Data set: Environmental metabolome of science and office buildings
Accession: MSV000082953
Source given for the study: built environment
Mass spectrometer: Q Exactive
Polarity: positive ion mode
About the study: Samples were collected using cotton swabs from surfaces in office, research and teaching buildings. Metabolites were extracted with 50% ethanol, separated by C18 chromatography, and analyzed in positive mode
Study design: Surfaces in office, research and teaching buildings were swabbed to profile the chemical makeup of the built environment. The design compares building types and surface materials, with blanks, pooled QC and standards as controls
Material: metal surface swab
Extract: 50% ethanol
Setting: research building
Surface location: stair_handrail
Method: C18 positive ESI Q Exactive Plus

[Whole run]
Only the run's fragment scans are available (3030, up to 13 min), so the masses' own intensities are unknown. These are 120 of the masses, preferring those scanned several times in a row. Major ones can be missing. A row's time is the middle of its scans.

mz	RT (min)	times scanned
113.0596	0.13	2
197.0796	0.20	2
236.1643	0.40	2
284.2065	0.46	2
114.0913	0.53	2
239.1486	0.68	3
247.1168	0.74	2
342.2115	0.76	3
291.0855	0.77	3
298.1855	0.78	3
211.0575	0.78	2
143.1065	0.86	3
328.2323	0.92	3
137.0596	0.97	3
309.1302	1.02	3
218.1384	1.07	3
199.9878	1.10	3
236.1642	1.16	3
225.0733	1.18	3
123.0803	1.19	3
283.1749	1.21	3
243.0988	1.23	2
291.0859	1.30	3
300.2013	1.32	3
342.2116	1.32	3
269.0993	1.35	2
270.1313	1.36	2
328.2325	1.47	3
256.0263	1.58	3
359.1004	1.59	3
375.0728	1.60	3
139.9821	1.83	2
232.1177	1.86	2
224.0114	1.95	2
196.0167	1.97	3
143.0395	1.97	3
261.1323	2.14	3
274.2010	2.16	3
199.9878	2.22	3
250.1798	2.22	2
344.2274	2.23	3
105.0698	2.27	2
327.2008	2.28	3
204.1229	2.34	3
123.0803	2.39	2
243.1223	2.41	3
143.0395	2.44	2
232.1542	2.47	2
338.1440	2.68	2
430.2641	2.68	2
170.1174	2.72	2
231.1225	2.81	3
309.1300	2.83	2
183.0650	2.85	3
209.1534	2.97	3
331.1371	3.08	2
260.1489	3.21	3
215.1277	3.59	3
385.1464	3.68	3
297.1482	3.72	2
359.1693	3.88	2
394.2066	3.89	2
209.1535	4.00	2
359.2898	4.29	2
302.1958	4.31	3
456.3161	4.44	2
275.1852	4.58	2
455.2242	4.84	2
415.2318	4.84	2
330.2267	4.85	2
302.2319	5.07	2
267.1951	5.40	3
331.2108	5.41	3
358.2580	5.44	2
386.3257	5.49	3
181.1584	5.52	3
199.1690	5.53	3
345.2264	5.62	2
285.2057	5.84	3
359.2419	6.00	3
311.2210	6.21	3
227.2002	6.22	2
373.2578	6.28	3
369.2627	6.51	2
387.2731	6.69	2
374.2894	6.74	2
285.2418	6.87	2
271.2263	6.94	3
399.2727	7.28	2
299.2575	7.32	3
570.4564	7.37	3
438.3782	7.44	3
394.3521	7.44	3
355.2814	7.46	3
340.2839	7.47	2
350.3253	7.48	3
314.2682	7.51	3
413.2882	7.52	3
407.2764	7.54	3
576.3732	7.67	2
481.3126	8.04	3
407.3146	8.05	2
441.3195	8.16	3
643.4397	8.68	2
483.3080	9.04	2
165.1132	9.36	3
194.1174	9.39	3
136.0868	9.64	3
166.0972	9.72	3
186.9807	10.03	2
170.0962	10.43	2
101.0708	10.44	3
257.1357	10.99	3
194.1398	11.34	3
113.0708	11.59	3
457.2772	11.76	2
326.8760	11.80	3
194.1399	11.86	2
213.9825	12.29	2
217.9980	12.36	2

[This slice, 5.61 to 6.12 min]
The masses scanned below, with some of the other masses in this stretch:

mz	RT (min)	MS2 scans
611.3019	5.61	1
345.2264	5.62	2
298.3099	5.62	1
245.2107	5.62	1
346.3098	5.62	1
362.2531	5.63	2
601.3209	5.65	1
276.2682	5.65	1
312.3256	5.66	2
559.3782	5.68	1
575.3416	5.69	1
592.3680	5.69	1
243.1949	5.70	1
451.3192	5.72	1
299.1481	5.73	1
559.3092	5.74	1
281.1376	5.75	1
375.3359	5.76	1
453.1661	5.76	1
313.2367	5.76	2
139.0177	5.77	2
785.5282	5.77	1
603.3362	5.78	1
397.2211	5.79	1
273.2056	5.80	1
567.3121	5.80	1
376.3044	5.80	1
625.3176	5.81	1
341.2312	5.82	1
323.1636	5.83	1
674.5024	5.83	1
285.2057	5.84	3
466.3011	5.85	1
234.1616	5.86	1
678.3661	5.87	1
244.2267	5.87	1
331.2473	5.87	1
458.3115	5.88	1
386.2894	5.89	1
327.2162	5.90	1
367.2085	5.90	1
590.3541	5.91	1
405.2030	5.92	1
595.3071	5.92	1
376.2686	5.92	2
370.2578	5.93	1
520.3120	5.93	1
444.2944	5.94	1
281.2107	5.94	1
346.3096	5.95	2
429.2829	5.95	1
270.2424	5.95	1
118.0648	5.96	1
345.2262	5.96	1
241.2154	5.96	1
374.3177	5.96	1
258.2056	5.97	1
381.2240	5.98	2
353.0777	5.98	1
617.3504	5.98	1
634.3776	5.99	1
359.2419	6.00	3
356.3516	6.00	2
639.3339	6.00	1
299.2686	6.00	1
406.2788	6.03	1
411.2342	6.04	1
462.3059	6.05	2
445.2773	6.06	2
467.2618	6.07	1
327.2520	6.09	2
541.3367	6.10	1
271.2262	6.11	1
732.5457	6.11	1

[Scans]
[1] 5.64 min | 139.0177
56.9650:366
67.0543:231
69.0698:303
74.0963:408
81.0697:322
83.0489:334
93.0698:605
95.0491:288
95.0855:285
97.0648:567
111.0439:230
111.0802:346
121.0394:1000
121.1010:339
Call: No annotation.

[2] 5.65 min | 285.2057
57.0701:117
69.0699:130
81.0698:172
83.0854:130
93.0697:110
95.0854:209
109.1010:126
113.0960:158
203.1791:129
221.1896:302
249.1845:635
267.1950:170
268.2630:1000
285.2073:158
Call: Ion formula C16H29O4+; adduct and structure open. (p = 1.00).
Peak assignments: 285.2073 C16H29O4+ (precursor) | 267.1950 C16H27O3+ (H2O lost) | 249.1845 C16H25O2+ (2 H2O lost) | 221.1896 C15H25O+ (CH2O2 + H2O lost) | 203.1791 C15H23+ | 113.0960 C7H13O+ | 109.1010 C8H13+ | 95.0854 C7H11+ | 93.0697 C7H9+ | 83.0854 C6H11+ | 81.0698 C6H9+ | 69.0699 C5H9+ | 57.0701 C4H9+

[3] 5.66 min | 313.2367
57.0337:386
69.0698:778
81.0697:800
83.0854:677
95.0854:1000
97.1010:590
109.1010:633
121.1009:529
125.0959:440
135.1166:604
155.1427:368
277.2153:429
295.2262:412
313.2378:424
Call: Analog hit: FA 16:1 | [M+H]+ | delta +58.0055 | +C2H2O2. Likely C18H32O4, observed as [M+H]+. Treat the relationship as a lead only.
Peak assignments: 313.2378 C18H33O4+ (precursor) | 295.2262 C18H31O3+ (H2O lost) | 277.2153 C18H29O2+ (2 H2O lost) | 135.1166 C10H15+ | 125.0959 C8H13O+ | 121.1009 C9H13+ | 109.1010 C8H13+ | 97.1010 C7H13+ | 95.0854 C7H11+ | 83.0854 C6H11+ | 81.0697 C6H9+ | 69.0698 C5H9+ | 57.0337 C3H5O+

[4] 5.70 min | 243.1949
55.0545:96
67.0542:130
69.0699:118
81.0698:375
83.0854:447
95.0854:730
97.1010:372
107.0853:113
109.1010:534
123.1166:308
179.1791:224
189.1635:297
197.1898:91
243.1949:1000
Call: Level 3: related to the [M+H-H2O]+ ion of 8-hydroxy-8-(3-octyloxiran-2-yl)octanoic acid, CCCCCCCCC1OC1C(O)CCCCCCC(=O)O, with -C4H6 (-54.0470 Da). That gives C14H27O3+. The scaffold is a hypothesis.
Peak assignments: 243.1949 C14H27O3+ (precursor) | 197.1898 C13H25O+ (CH2O2 lost) | 189.1635 C14H21+ (3 H2O lost) | 179.1791 C13H23+ (CH2O2 + H2O lost) | 123.1166 C9H15+ | 109.1010 C8H13+ | 107.0853 C8H11+ | 97.1010 C7H13+ | 95.0854 C7H11+ | 83.0854 C6H11+ | 81.0698 C6H9+ | 69.0699 C5H9+ | 67.0542 C5H7+ | 55.0545 C4H7+

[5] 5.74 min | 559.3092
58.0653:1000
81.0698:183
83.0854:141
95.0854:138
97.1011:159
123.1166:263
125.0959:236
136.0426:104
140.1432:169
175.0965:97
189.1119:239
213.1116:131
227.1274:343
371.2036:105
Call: Ion formula C28H52BrN2O4+; adduct and structure open. (p = 0.91).
Peak assignments: 371.2036 C19H36BrN2+ | 227.1274 C12H19O4+ | 213.1116 C11H17O4+ | 189.1119 C9H17O4+ | 175.0965 C8H15O4+ | 140.1432 C9H18N+ | 125.0959 C8H13O+ | 123.1166 C9H15+ | 97.1011 C7H13+ | 95.0854 C7H11+ | 83.0854 C6H11+ | 81.0698 C6H9+ | 58.0653 C3H8N+

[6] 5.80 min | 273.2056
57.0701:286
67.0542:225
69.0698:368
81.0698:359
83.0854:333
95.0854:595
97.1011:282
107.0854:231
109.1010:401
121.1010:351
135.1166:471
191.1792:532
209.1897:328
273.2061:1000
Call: C15H29O4+ fits the precursor's mass; [M+H]+ of C15H28O4. Structure not assigned.
Peak assignments: 273.2061 C15H29O4+ (precursor) | 209.1897 C14H25O+ (CH2O2 + H2O lost) | 191.1792 C14H23+ | 135.1166 C10H15+ | 121.1010 C9H13+ | 109.1010 C8H13+ | 107.0854 C8H11+ | 97.1011 C7H13+ | 95.0854 C7H11+ | 83.0854 C6H11+ | 81.0698 C6H9+ | 69.0698 C5H9+ | 67.0542 C5H7+ | 57.0701 C4H9+

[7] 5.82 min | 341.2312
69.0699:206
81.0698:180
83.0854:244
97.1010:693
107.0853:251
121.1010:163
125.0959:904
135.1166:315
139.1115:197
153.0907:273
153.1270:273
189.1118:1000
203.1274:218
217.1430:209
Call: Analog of FA 18:2;O; mass difference +43.9898, +CO2. Likely C19H32O5, observed as [M+H]+. The scaffold is a hypothesis.
Peak assignments: 189.1118 C9H17O4+ | 153.1270 C10H17O+ | 153.0907 C9H13O2+ | 139.1115 C9H15O+ | 135.1166 C10H15+ | 125.0959 C8H13O+ | 121.1010 C9H13+ | 107.0853 C8H11+ | 97.1010 C7H13+ | 83.0854 C6H11+ | 81.0698 C6H9+ | 69.0699 C5H9+

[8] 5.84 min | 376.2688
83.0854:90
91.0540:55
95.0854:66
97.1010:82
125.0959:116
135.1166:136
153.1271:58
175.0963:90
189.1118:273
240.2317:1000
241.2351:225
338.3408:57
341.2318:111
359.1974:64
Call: Best ion formula, uncertain: C19H38NO6+. (p = 0.81).
Peak assignments: 341.2318 C19H33O5+ (H2O + NH3 lost) | 240.2317 C15H30NO+ | 189.1118 C9H17O4+ | 175.0963 C8H15O4+ | 153.1271 C10H17O+ | 135.1166 C10H15+ | 125.0959 C8H13O+ | 97.1010 C7H13+ | 95.0854 C7H11+ | 91.0540 C7H7+ | 83.0854 C6H11+

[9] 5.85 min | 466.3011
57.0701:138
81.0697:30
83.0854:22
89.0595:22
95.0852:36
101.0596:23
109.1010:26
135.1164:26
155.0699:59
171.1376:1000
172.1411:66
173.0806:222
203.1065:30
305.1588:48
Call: Likely formula C22H40O9 ([M+NH4]+, ion C22H44NO9+). (p = 0.75).
Peak assignments: 305.1588 C14H25O7+ | 173.0806 C8H13O4+ | 171.1376 C10H19O2+ | 155.0699 C8H11O3+ | 57.0701 C4H9+
Ranked candidates for C22H40O9 [M+NH4]+: CCCCC(CC)C(=O)OCCOCCOCCOCCOC(=O)CCCCC(=O)O, p=0.38 | CCCCCCCC(=O)OCCOCCOCCOCCOC(=O)CCCCC(=O)O, p=0.03 | something else, p=0.59

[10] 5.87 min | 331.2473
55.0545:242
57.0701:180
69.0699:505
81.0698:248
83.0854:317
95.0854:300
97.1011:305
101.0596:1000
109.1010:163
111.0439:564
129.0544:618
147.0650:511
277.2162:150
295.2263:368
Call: Likely formula C18H34O5 ([M+H]+, ion C18H35O5+). (p = 0.99).
Peak assignments: 295.2263 C18H31O3+ (2 H2O lost) | 277.2162 C18H29O2+ (3 H2O lost) | 147.0650 C6H11O4+ | 129.0544 C6H9O3+ | 111.0439 C6H7O2+ | 109.1010 C8H13+ | 101.0596 C5H9O2+ | 97.1011 C7H13+ | 95.0854 C7H11+ | 83.0854 C6H11+ | 81.0698 C6H9+ | 69.0699 C5H9+ | 57.0701 C4H9+ | 55.0545 C4H7+

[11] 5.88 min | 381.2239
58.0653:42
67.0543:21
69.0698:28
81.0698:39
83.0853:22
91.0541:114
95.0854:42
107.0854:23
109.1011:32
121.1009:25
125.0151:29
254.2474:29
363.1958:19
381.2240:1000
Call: Ion formula C19H34NaO6+; adduct and structure open. This ion alone may not settle the call. (p = 0.90).
Peak assignments: 381.2240 C19H34NaO6+ (precursor) | 121.1009 C9H13+ | 109.1011 C8H13+ | 107.0854 C8H11+ | 95.0854 C7H11+ | 91.0541 C7H7+ | 83.0853 C6H11+ | 81.0698 C6H9+ | 69.0698 C5H9+ | 67.0543 C5H7+

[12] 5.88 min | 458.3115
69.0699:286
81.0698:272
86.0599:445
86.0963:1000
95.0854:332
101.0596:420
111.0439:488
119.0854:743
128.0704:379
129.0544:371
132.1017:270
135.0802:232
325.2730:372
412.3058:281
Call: Likely formula C24H43NO7 ([M+H]+, ion C24H44NO7+). (p = 0.73).
Peak assignments: 412.3058 C23H42NO5+ (CH2O2 lost) | 325.2730 C20H37O3+ | 135.0802 C9H11O+ | 132.1017 C6H14NO2+ | 129.0544 C6H9O3+ | 128.0704 C6H10NO2+ | 119.0854 C9H11+ | 111.0439 C6H7O2+ | 101.0596 C5H9O2+ | 95.0854 C7H11+ | 86.0963 C5H12N+ | 86.0599 C4H8NO+ | 81.0698 C6H9+ | 69.0699 C5H9+

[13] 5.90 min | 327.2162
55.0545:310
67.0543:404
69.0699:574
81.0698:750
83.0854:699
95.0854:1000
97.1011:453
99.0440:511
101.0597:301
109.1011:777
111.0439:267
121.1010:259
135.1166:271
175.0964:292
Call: Best ion formula, uncertain: C18H31O5+. (p = 0.82).
Peak assignments: 175.0964 C8H15O4+ | 135.1166 C10H15+ | 121.1010 C9H13+ | 111.0439 C6H7O2+ | 109.1011 C8H13+ | 101.0597 C5H9O2+ | 99.0440 C5H7O2+ | 97.1011 C7H13+ | 95.0854 C7H11+ | 83.0854 C6H11+ | 81.0698 C6H9+ | 69.0699 C5H9+ | 67.0543 C5H7+ | 55.0545 C4H7+

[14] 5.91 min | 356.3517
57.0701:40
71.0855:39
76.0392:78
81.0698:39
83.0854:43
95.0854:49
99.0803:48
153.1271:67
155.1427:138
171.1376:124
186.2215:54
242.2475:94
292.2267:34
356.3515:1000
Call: Best ion formula, uncertain: C22H46NO2+. (p = 0.88). Likely class: Fatty Acyls. A better scan would help confirm this.
Peak assignments: 356.3515 C22H46NO2+ (precursor) | 242.2475 C15H32NO+ | 186.2215 C12H28N+ | 171.1376 C10H19O2+ | 155.1427 C10H19O+ | 153.1271 C10H17O+ | 99.0803 C6H11O+ | 95.0854 C7H11+ | 83.0854 C6H11+ | 81.0698 C6H9+ | 76.0392 C2H6NO2+ | 71.0855 C5H11+ | 57.0701 C4H9+
Ranked candidates for C22H46NO2 [M]+: CCCCCCCCCC[N+](C)(C)CCCCCCCCCC(=O)O (in silico), p=0.09 | something else, p=0.91

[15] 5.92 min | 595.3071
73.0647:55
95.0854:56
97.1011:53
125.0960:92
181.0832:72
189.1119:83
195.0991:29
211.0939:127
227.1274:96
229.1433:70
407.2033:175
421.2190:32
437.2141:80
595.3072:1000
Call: Best ion formula, uncertain: C29H48NaO11+. This ion alone may not settle the call. (p = 0.74).
Peak assignments: 595.3072 C29H48NaO11+ (precursor) | 437.2141 C21H34NaO8+ | 421.2190 C21H34NaO7+ | 407.2033 C20H32NaO7+ | 229.1433 C12H21O4+ | 227.1274 C12H19O4+ | 211.0939 C9H16NaO4+ | 195.0991 C9H16NaO3+ | 189.1119 C9H17O4+ | 181.0832 C8H14NaO3+ | 125.0960 C8H13O+ | 97.1011 C7H13+ | 95.0854 C7H11+ | 73.0647 C4H9O+

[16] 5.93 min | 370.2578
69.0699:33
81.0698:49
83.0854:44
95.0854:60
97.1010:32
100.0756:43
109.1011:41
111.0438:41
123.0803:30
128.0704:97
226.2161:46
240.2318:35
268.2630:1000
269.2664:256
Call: Best ion formula, uncertain: C20H36NO5+. (p = 0.83).
Peak assignments: 268.2630 C17H34NO+ | 226.2161 C14H28NO+ | 128.0704 C6H10NO2+ | 111.0438 C6H7O2+ | 109.1011 C8H13+ | 100.0756 C5H10NO+ | 95.0854 C7H11+ | 83.0854 C6H11+ | 81.0698 C6H9+

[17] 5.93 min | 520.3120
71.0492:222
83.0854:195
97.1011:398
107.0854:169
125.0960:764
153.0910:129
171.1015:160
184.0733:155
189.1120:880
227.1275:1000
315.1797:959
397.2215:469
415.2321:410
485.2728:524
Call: Best ion formula, uncertain: C25H46NO10+.
Peak assignments: 485.2728 C25H41O9+ (H2O + NH3 lost) | 415.2321 C21H35O8+ | 315.1797 C16H27O6+ | 227.1275 C12H19O4+ | 189.1120 C9H17O4+ | 171.1015 C9H15O3+ | 153.0910 C9H13O2+ | 125.0960 C8H13O+ | 107.0854 C8H11+ | 97.1011 C7H13+ | 83.0854 C6H11+ | 71.0492 C4H7O+

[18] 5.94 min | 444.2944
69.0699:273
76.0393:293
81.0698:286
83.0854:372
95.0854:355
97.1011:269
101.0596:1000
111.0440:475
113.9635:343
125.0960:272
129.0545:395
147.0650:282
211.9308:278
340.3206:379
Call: Best ion formula, uncertain: C23H42NO7+. This ion alone may not settle the call. (p = 0.50).
Peak assignments: 147.0650 C6H11O4+ | 129.0545 C6H9O3+ | 125.0960 C8H13O+ | 111.0440 C6H7O2+ | 101.0596 C5H9O2+ | 97.1011 C7H13+ | 95.0854 C7H11+ | 83.0854 C6H11+ | 81.0698 C6H9+ | 69.0699 C5H9+

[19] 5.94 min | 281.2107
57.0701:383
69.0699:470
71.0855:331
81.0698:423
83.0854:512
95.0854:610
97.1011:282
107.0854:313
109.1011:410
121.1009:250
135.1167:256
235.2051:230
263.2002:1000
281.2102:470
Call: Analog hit: FA 18:2;O3 | [M+H-2H2O]+ | delta -12.0000 | -C. Ion formula C17H29O3+. The link is tentative.
Peak assignments: 281.2102 C17H29O3+ (precursor) | 263.2002 C17H27O2+ (H2O lost) | 235.2051 C16H27O+ (CH2O2 lost) | 135.1167 C10H15+ | 121.1009 C9H13+ | 109.1011 C8H13+ | 107.0854 C8H11+ | 97.1011 C7H13+ | 95.0854 C7H11+ | 83.0854 C6H11+ | 81.0698 C6H9+ | 71.0855 C5H11+ | 69.0699 C5H9+ | 57.0701 C4H9+

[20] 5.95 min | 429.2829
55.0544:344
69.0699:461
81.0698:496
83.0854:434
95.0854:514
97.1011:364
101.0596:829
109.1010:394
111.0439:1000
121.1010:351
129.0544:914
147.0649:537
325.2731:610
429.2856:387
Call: Ion formula C23H41O7+; adduct and structure open. (p = 0.95).
Peak assignments: 429.2856 C23H41O7+ (precursor) | 325.2731 C20H37O3+ | 147.0649 C6H11O4+ | 129.0544 C6H9O3+ | 121.1010 C9H13+ | 111.0439 C6H7O2+ | 109.1010 C8H13+ | 101.0596 C5H9O2+ | 97.1011 C7H13+ | 95.0854 C7H11+ | 83.0854 C6H11+ | 81.0698 C6H9+ | 69.0699 C5H9+ | 55.0544 C4H7+

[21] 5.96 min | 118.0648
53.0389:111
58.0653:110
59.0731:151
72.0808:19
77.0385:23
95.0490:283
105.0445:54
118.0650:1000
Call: Ion formula C8H8N+; adduct and structure open.

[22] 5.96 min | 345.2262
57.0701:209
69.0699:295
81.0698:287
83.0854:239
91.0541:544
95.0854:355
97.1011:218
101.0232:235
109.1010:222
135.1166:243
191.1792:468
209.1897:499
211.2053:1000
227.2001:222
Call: By mass alone: 135.1166 C10H15+, 109.1010 C8H13+, 101.0232 C4H5O3+, 97.1011 C7H13+, 95.0854 C7H11+, 91.0541 C7H7+, 83.0854 C6H11+, 81.0698 C6H9+, 69.0699 C5H9+, 57.0701 C4H9+. Commonly read as 91.0541 (benzyl or tropylium), though other structures fit.

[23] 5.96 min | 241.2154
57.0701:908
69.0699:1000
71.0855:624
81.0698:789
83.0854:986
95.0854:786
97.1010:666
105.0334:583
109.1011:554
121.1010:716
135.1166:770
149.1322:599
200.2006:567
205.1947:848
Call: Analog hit: 16-hydroxypalmitic acid | O=C(O)CCCCCCCCCCCCCCCO | [M+H-H2O]+ | delta -14.0157 | -CH2. That gives C15H29O2+.
Peak assignments: 205.1947 C15H25+ (2 H2O lost) | 121.1010 C9H13+ | 109.1011 C8H13+ | 97.1010 C7H13+ | 95.0854 C7H11+ | 83.0854 C6H11+ | 81.0698 C6H9+ | 71.0855 C5H11+ | 69.0699 C5H9+ | 57.0701 C4H9+

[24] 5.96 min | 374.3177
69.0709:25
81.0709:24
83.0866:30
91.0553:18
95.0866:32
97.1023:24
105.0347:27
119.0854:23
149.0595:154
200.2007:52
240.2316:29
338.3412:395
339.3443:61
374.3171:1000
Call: Precursor loses HCl to 338.3412. By mass alone: 119.0854 C9H11+.

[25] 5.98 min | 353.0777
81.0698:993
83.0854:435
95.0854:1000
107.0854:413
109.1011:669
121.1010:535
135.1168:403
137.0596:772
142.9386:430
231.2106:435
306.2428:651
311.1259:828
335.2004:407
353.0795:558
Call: Likely formula C18H18O5 ([M+K]+, ion C18H18KO5+). A better scan would help confirm this. (p = 0.72).
Peak assignments: 353.0795 C18H18KO5+ (precursor) | 137.0596 C8H9O2+ | 135.1168 C10H15+ | 121.1010 C9H13+ | 109.1011 C8H13+ | 107.0854 C8H11+ | 95.0854 C7H11+ | 83.0854 C6H11+ | 81.0698 C6H9+

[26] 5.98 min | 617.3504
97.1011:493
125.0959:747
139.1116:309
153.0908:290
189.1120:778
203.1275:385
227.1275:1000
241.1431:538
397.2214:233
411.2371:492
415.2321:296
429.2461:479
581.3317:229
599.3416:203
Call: Best ion formula, uncertain: C31H53O12+.
Peak assignments: 599.3416 C31H51O11+ (H2O lost) | 581.3317 C31H49O10+ (2 H2O lost) | 429.2461 C22H37O8+ | 415.2321 C21H35O8+ | 411.2371 C22H35O7+ | 397.2214 C21H33O7+ | 241.1431 C13H21O4+ | 227.1275 C12H19O4+ | 203.1275 C10H19O4+ | 189.1120 C9H17O4+ | 153.0908 C9H13O2+ | 139.1116 C9H15O+ | 125.0959 C8H13O+ | 97.1011 C7H13+

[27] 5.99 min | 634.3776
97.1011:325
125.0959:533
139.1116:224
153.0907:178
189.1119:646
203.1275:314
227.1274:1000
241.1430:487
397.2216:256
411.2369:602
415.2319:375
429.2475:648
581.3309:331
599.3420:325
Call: Best ion formula, uncertain: C31H56NO12+.
Peak assignments: 599.3420 C31H51O11+ (H2O + NH3 lost) | 581.3309 C31H49O10+ (2 H2O + NH3 lost) | 429.2475 C22H37O8+ | 415.2319 C21H35O8+ | 411.2369 C22H35O7+ | 397.2216 C21H33O7+ | 241.1430 C13H21O4+ | 227.1274 C12H19O4+ | 203.1275 C10H19O4+ | 189.1119 C9H17O4+ | 153.0907 C9H13O2+ | 139.1116 C9H15O+ | 125.0959 C8H13O+ | 97.1011 C7H13+

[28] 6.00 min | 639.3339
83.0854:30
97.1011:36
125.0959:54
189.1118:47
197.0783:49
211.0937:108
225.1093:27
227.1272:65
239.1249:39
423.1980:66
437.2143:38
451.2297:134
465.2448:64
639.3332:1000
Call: Best ion formula, uncertain: C31H52NaO12+.
Peak assignments: 639.3332 C31H52NaO12+ (precursor) | 465.2448 C23H38NaO8+ | 451.2297 C22H36NaO8+ | 437.2143 C21H34NaO8+ | 423.1980 C20H32NaO8+ | 239.1249 C11H20NaO4+ | 227.1272 C12H19O4+ | 225.1093 C10H18NaO4+ | 211.0937 C9H16NaO4+ | 197.0783 C8H14NaO4+ | 189.1118 C9H17O4+ | 125.0959 C8H13O+ | 97.1011 C7H13+ | 83.0854 C6H11+

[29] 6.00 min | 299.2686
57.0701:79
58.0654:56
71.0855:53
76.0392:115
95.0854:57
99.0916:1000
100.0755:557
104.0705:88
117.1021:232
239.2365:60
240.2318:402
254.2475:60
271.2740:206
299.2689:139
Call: Likely formula C17H34N2O2 ([M+H]+, ion C17H35N2O2+). (p = 0.91).
Peak assignments: 299.2689 C17H35N2O2+ (precursor) | 271.2740 C16H35N2O+ (CO lost) | 254.2475 C16H32NO+ (CH3NO lost) | 240.2318 C15H30NO+ (C2H5NO lost) | 239.2365 C16H31O+ (CH4N2O lost) | 117.1021 C5H13N2O+ | 104.0705 C4H10NO2+ | 100.0755 C5H10NO+ | 99.0916 C5H11N2+ | 95.0854 C7H11+ | 76.0392 C2H6NO2+ | 71.0855 C5H11+ | 58.0654 C3H8N+ | 57.0701 C4H9+
Ranked candidates for C17H34N2O2 [M+H]+: CCCCCCCCCCCC(=O)NCCCN(C)C=O (in silico), p=0.08 | CCCCCCCCCCCC(=O)NCCCCNC=O (in silico), p=0.03 | something else, p=0.89

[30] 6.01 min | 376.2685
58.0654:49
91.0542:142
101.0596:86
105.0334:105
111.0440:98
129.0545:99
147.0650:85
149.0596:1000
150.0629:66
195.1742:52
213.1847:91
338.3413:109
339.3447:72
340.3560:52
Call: Best ion formula, uncertain: C19H38NO6+. (p = 0.63).
Peak assignments: 213.1847 C13H25O2+ | 195.1742 C13H23O+ | 149.0596 C9H9O2+ | 147.0650 C6H11O4+ | 129.0545 C6H9O3+ | 111.0440 C6H7O2+ | 105.0334 C7H5O+ | 101.0596 C5H9O2+ | 91.0542 C7H7+

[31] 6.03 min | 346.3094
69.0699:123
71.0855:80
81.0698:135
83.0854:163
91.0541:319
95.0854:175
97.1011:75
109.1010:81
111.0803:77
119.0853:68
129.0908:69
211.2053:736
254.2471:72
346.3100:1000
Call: Likely formula C23H40NO ([M]+, ion C23H40NO+). (p = 0.73).
Peak assignments: 346.3100 C23H40NO+ (precursor) | 254.2471 C16H32NO+ (C7H8 lost) | 211.2053 C14H27O+ | 119.0853 C9H11+ | 111.0803 C7H11O+ | 109.1010 C8H13+ | 97.1011 C7H13+ | 95.0854 C7H11+ | 91.0541 C7H7+ | 83.0854 C6H11+ | 81.0698 C6H9+ | 71.0855 C5H11+ | 69.0699 C5H9+
Ranked candidates for C23H40NO [M]+: CCCCCCCCCC(=O)CCCC[N+](C)(C)Cc1ccccc1 (in silico), p=0.19 | something else, p=0.81

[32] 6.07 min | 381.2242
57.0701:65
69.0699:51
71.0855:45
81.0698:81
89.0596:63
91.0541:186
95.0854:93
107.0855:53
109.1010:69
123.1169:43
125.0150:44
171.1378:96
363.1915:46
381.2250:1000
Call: Best ion formula, uncertain: C19H34NaO6+. This ion alone may not settle the call. (p = 0.72).
Peak assignments: 381.2250 C19H34NaO6+ (precursor) | 171.1378 C10H19O2+ | 123.1169 C9H15+ | 109.1010 C8H13+ | 107.0855 C8H11+ | 95.0854 C7H11+ | 91.0541 C7H7+ | 89.0596 C4H9O2+ | 81.0698 C6H9+ | 71.0855 C5H11+ | 69.0699 C5H9+ | 57.0701 C4H9+

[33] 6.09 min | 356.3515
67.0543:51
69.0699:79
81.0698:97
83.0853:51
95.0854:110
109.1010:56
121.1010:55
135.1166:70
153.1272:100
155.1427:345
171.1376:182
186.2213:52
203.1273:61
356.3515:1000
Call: Best ion formula, uncertain: C22H46NO2+. A better scan would help confirm this. (p = 0.79).
Peak assignments: 356.3515 C22H46NO2+ (precursor) | 186.2213 C12H28N+ | 171.1376 C10H19O2+ | 155.1427 C10H19O+ | 153.1272 C10H17O+ | 135.1166 C10H15+ | 121.1010 C9H13+ | 109.1010 C8H13+ | 95.0854 C7H11+ | 83.0853 C6H11+ | 81.0698 C6H9+ | 69.0699 C5H9+ | 67.0543 C5H7+

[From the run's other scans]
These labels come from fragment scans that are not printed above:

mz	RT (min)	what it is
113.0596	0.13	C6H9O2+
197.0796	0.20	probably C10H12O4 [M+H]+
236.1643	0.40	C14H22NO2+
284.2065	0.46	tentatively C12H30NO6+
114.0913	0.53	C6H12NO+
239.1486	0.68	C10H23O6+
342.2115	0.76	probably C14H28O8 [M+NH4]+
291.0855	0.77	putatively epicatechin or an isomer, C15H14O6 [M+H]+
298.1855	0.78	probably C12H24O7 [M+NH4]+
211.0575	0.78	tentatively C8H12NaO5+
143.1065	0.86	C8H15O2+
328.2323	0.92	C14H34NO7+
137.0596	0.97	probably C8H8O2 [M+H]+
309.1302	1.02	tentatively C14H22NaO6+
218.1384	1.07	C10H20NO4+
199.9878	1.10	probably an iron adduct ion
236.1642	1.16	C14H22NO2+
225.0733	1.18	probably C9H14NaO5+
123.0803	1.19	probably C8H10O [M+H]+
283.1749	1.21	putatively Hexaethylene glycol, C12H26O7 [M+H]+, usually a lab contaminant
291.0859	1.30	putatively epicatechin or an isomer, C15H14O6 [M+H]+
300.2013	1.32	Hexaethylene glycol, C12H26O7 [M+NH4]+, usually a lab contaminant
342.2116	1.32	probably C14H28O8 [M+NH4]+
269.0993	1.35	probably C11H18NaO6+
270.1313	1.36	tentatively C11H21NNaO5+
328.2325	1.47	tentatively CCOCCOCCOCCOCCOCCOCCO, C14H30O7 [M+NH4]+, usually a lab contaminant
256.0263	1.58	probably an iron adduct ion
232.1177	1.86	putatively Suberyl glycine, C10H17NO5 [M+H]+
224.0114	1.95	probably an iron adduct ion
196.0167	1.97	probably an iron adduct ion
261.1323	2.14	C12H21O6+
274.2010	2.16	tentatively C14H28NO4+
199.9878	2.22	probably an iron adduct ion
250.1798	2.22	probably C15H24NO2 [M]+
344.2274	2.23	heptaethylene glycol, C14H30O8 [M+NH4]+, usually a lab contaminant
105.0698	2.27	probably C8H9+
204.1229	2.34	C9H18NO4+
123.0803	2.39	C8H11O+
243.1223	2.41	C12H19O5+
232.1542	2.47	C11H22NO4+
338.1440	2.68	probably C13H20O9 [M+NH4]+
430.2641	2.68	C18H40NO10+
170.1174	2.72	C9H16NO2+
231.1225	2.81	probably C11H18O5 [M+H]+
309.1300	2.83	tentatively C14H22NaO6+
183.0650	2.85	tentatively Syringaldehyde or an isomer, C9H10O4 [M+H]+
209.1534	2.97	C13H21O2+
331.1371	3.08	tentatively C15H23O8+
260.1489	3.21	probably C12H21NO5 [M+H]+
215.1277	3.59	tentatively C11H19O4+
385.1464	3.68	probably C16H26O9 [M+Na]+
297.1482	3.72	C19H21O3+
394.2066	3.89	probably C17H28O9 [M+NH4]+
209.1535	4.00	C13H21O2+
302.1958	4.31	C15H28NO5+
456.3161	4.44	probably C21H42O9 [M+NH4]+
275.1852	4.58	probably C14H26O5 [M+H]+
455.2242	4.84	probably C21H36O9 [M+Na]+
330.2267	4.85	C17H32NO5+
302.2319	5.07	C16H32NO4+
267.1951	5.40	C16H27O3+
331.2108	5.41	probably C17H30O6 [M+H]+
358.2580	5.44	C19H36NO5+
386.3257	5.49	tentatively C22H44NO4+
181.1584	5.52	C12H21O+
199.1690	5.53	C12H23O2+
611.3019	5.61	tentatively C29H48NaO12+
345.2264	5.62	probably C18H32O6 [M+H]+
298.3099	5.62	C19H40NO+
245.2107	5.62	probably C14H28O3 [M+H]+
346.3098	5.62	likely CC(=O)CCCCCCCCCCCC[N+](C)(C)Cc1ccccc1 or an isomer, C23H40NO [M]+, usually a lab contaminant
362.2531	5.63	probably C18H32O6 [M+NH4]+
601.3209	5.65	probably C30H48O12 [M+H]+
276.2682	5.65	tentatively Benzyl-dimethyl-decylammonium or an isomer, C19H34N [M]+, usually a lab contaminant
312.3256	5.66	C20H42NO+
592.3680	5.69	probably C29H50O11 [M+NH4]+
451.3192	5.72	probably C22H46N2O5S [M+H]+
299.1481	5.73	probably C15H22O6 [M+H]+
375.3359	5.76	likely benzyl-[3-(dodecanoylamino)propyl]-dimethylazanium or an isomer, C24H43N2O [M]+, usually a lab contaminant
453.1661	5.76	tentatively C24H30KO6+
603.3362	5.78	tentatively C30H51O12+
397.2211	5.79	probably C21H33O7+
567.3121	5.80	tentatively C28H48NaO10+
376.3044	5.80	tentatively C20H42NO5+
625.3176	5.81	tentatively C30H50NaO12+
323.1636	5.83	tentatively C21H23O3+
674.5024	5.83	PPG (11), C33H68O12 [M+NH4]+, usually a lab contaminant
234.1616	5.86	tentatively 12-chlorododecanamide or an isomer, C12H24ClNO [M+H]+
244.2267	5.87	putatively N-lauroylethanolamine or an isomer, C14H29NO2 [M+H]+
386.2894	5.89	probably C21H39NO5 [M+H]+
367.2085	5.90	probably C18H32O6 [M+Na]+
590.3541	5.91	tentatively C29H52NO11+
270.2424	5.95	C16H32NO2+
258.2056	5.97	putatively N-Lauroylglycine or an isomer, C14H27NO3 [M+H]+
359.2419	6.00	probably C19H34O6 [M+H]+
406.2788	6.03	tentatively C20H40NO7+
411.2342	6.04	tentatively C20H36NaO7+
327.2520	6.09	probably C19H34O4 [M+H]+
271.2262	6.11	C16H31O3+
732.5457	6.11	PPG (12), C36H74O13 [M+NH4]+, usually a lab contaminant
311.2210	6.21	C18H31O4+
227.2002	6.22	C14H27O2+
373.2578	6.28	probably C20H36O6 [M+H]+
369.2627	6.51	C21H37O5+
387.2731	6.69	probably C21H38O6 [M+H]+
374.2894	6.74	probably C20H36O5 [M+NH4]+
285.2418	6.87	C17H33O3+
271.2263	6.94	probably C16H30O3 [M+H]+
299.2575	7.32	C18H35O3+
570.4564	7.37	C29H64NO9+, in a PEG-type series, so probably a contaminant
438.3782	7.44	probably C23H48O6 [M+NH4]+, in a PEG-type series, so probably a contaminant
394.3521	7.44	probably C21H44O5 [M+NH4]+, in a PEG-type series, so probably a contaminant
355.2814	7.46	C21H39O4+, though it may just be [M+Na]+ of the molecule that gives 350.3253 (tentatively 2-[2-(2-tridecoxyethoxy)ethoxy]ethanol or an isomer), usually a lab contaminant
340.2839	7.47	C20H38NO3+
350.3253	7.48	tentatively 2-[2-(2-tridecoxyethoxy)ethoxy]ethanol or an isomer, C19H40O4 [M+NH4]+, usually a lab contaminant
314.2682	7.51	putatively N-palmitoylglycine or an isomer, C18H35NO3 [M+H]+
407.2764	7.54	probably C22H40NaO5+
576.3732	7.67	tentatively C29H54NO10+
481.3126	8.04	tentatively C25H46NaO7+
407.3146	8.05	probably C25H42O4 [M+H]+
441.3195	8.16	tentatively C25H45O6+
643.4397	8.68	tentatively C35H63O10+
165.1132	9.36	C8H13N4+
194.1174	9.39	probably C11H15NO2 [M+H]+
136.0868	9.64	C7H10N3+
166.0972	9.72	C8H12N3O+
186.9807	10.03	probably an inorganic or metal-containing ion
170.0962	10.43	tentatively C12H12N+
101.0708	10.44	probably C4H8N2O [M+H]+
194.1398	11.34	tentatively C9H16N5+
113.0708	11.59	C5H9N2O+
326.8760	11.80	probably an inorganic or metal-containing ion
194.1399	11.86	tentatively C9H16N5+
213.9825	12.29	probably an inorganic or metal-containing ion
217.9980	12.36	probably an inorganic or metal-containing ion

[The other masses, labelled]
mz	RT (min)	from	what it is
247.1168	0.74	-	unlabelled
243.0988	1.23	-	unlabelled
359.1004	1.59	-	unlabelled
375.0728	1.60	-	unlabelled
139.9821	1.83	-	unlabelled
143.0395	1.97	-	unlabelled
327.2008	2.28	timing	probably [M+H]+ of the molecule that gives 344.2274 (heptaethylene glycol), usually a lab contaminant
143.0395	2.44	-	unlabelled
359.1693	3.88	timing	probably [M+H-H2O]+ of the molecule that gives 394.2066 (C17H28O9)
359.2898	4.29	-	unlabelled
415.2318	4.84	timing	probably [M+H-H2O]+ of the molecule that gives 455.2242 (C21H36O9)
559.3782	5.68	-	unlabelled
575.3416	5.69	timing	probably [M+H]+ of the molecule that gives 592.3680 (C29H50O11)
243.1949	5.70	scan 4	C14H27O3+
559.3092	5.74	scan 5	C28H52BrN2O4+
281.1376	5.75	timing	probably [M+H-H2O]+ of the molecule that gives 299.1481 (C15H22O6)
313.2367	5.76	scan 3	probably C18H32O4 [M+H]+
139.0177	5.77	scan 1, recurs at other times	unlabelled (perhaps background, or a peak's tail)
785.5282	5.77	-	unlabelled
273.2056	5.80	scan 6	probably C15H28O4 [M+H]+
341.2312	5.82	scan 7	probably C19H32O5 [M+H]+
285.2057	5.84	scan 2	C16H29O4+
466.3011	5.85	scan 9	probably C22H40O9 [M+NH4]+
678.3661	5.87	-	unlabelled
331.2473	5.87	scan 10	probably C18H34O5 [M+H]+
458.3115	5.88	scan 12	probably C24H43NO7 [M+H]+
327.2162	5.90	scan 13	tentatively C18H31O5+
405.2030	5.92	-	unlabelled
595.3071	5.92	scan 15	tentatively C29H48NaO11+
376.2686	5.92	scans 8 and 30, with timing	probably [M+NH4]+ of the molecule that gives 359.2419 (C19H34O6)
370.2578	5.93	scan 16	tentatively C20H36NO5+
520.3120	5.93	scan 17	tentatively C25H46NO10+
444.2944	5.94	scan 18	tentatively C23H42NO7+
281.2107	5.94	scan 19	C17H29O3+
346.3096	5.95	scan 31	probably C23H40NO [M]+
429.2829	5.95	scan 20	C23H41O7+
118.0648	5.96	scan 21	probably C8H8N+
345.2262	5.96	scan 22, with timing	probably [M+H]+ of the molecule that gives 367.2085 (C18H32O6)
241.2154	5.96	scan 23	C15H29O2+
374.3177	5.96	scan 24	unlabelled
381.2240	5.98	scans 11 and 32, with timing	probably [M+Na]+ of the molecule that gives 359.2419 (C19H34O6)
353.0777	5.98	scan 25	probably C18H18O5 [M+K]+
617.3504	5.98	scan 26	tentatively C31H53O12+
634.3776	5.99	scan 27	tentatively C31H56NO12+
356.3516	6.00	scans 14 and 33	tentatively C22H46NO2+
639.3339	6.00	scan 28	tentatively C31H52NaO12+
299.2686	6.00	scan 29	probably C17H34N2O2 [M+H]+
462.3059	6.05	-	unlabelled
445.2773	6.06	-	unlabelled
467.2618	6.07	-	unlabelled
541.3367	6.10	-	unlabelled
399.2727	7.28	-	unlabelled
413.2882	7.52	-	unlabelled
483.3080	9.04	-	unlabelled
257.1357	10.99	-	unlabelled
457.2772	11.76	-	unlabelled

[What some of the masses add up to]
- At 2.23 min, 2 masses probably come from one molecule, heptaethylene glycol (C14H30O8), usually a lab contaminant: 344.2274 [M+NH4]+ and 327.2008 [M+H]+.
- At 3.89 min, 2 masses probably come from one molecule, C17H28O9: 394.2066 [M+NH4]+ and 359.1693 [M+H-H2O]+.
- At 4.84 min, 2 masses probably come from one molecule, C21H36O9: 455.2242 [M+Na]+ and 415.2318 [M+H-H2O]+.
- At 5.69 min, 2 masses probably come from one molecule, C29H50O11: 592.3680 [M+NH4]+ and 575.3416 [M+H]+.
- At 5.73 min, 2 masses probably come from one molecule, C15H22O6: 299.1481 [M+H]+ and 281.1376 [M+H-H2O]+.
- At 5.90 min, 2 masses probably come from one molecule, C18H32O6: 367.2085 [M+Na]+ and 345.2262 [M+H]+.
- At 6.00 min, 3 masses probably come from one molecule, C19H34O6: 359.2419 [M+H]+, 381.2240 [M+Na]+ and 376.2686 [M+NH4]+.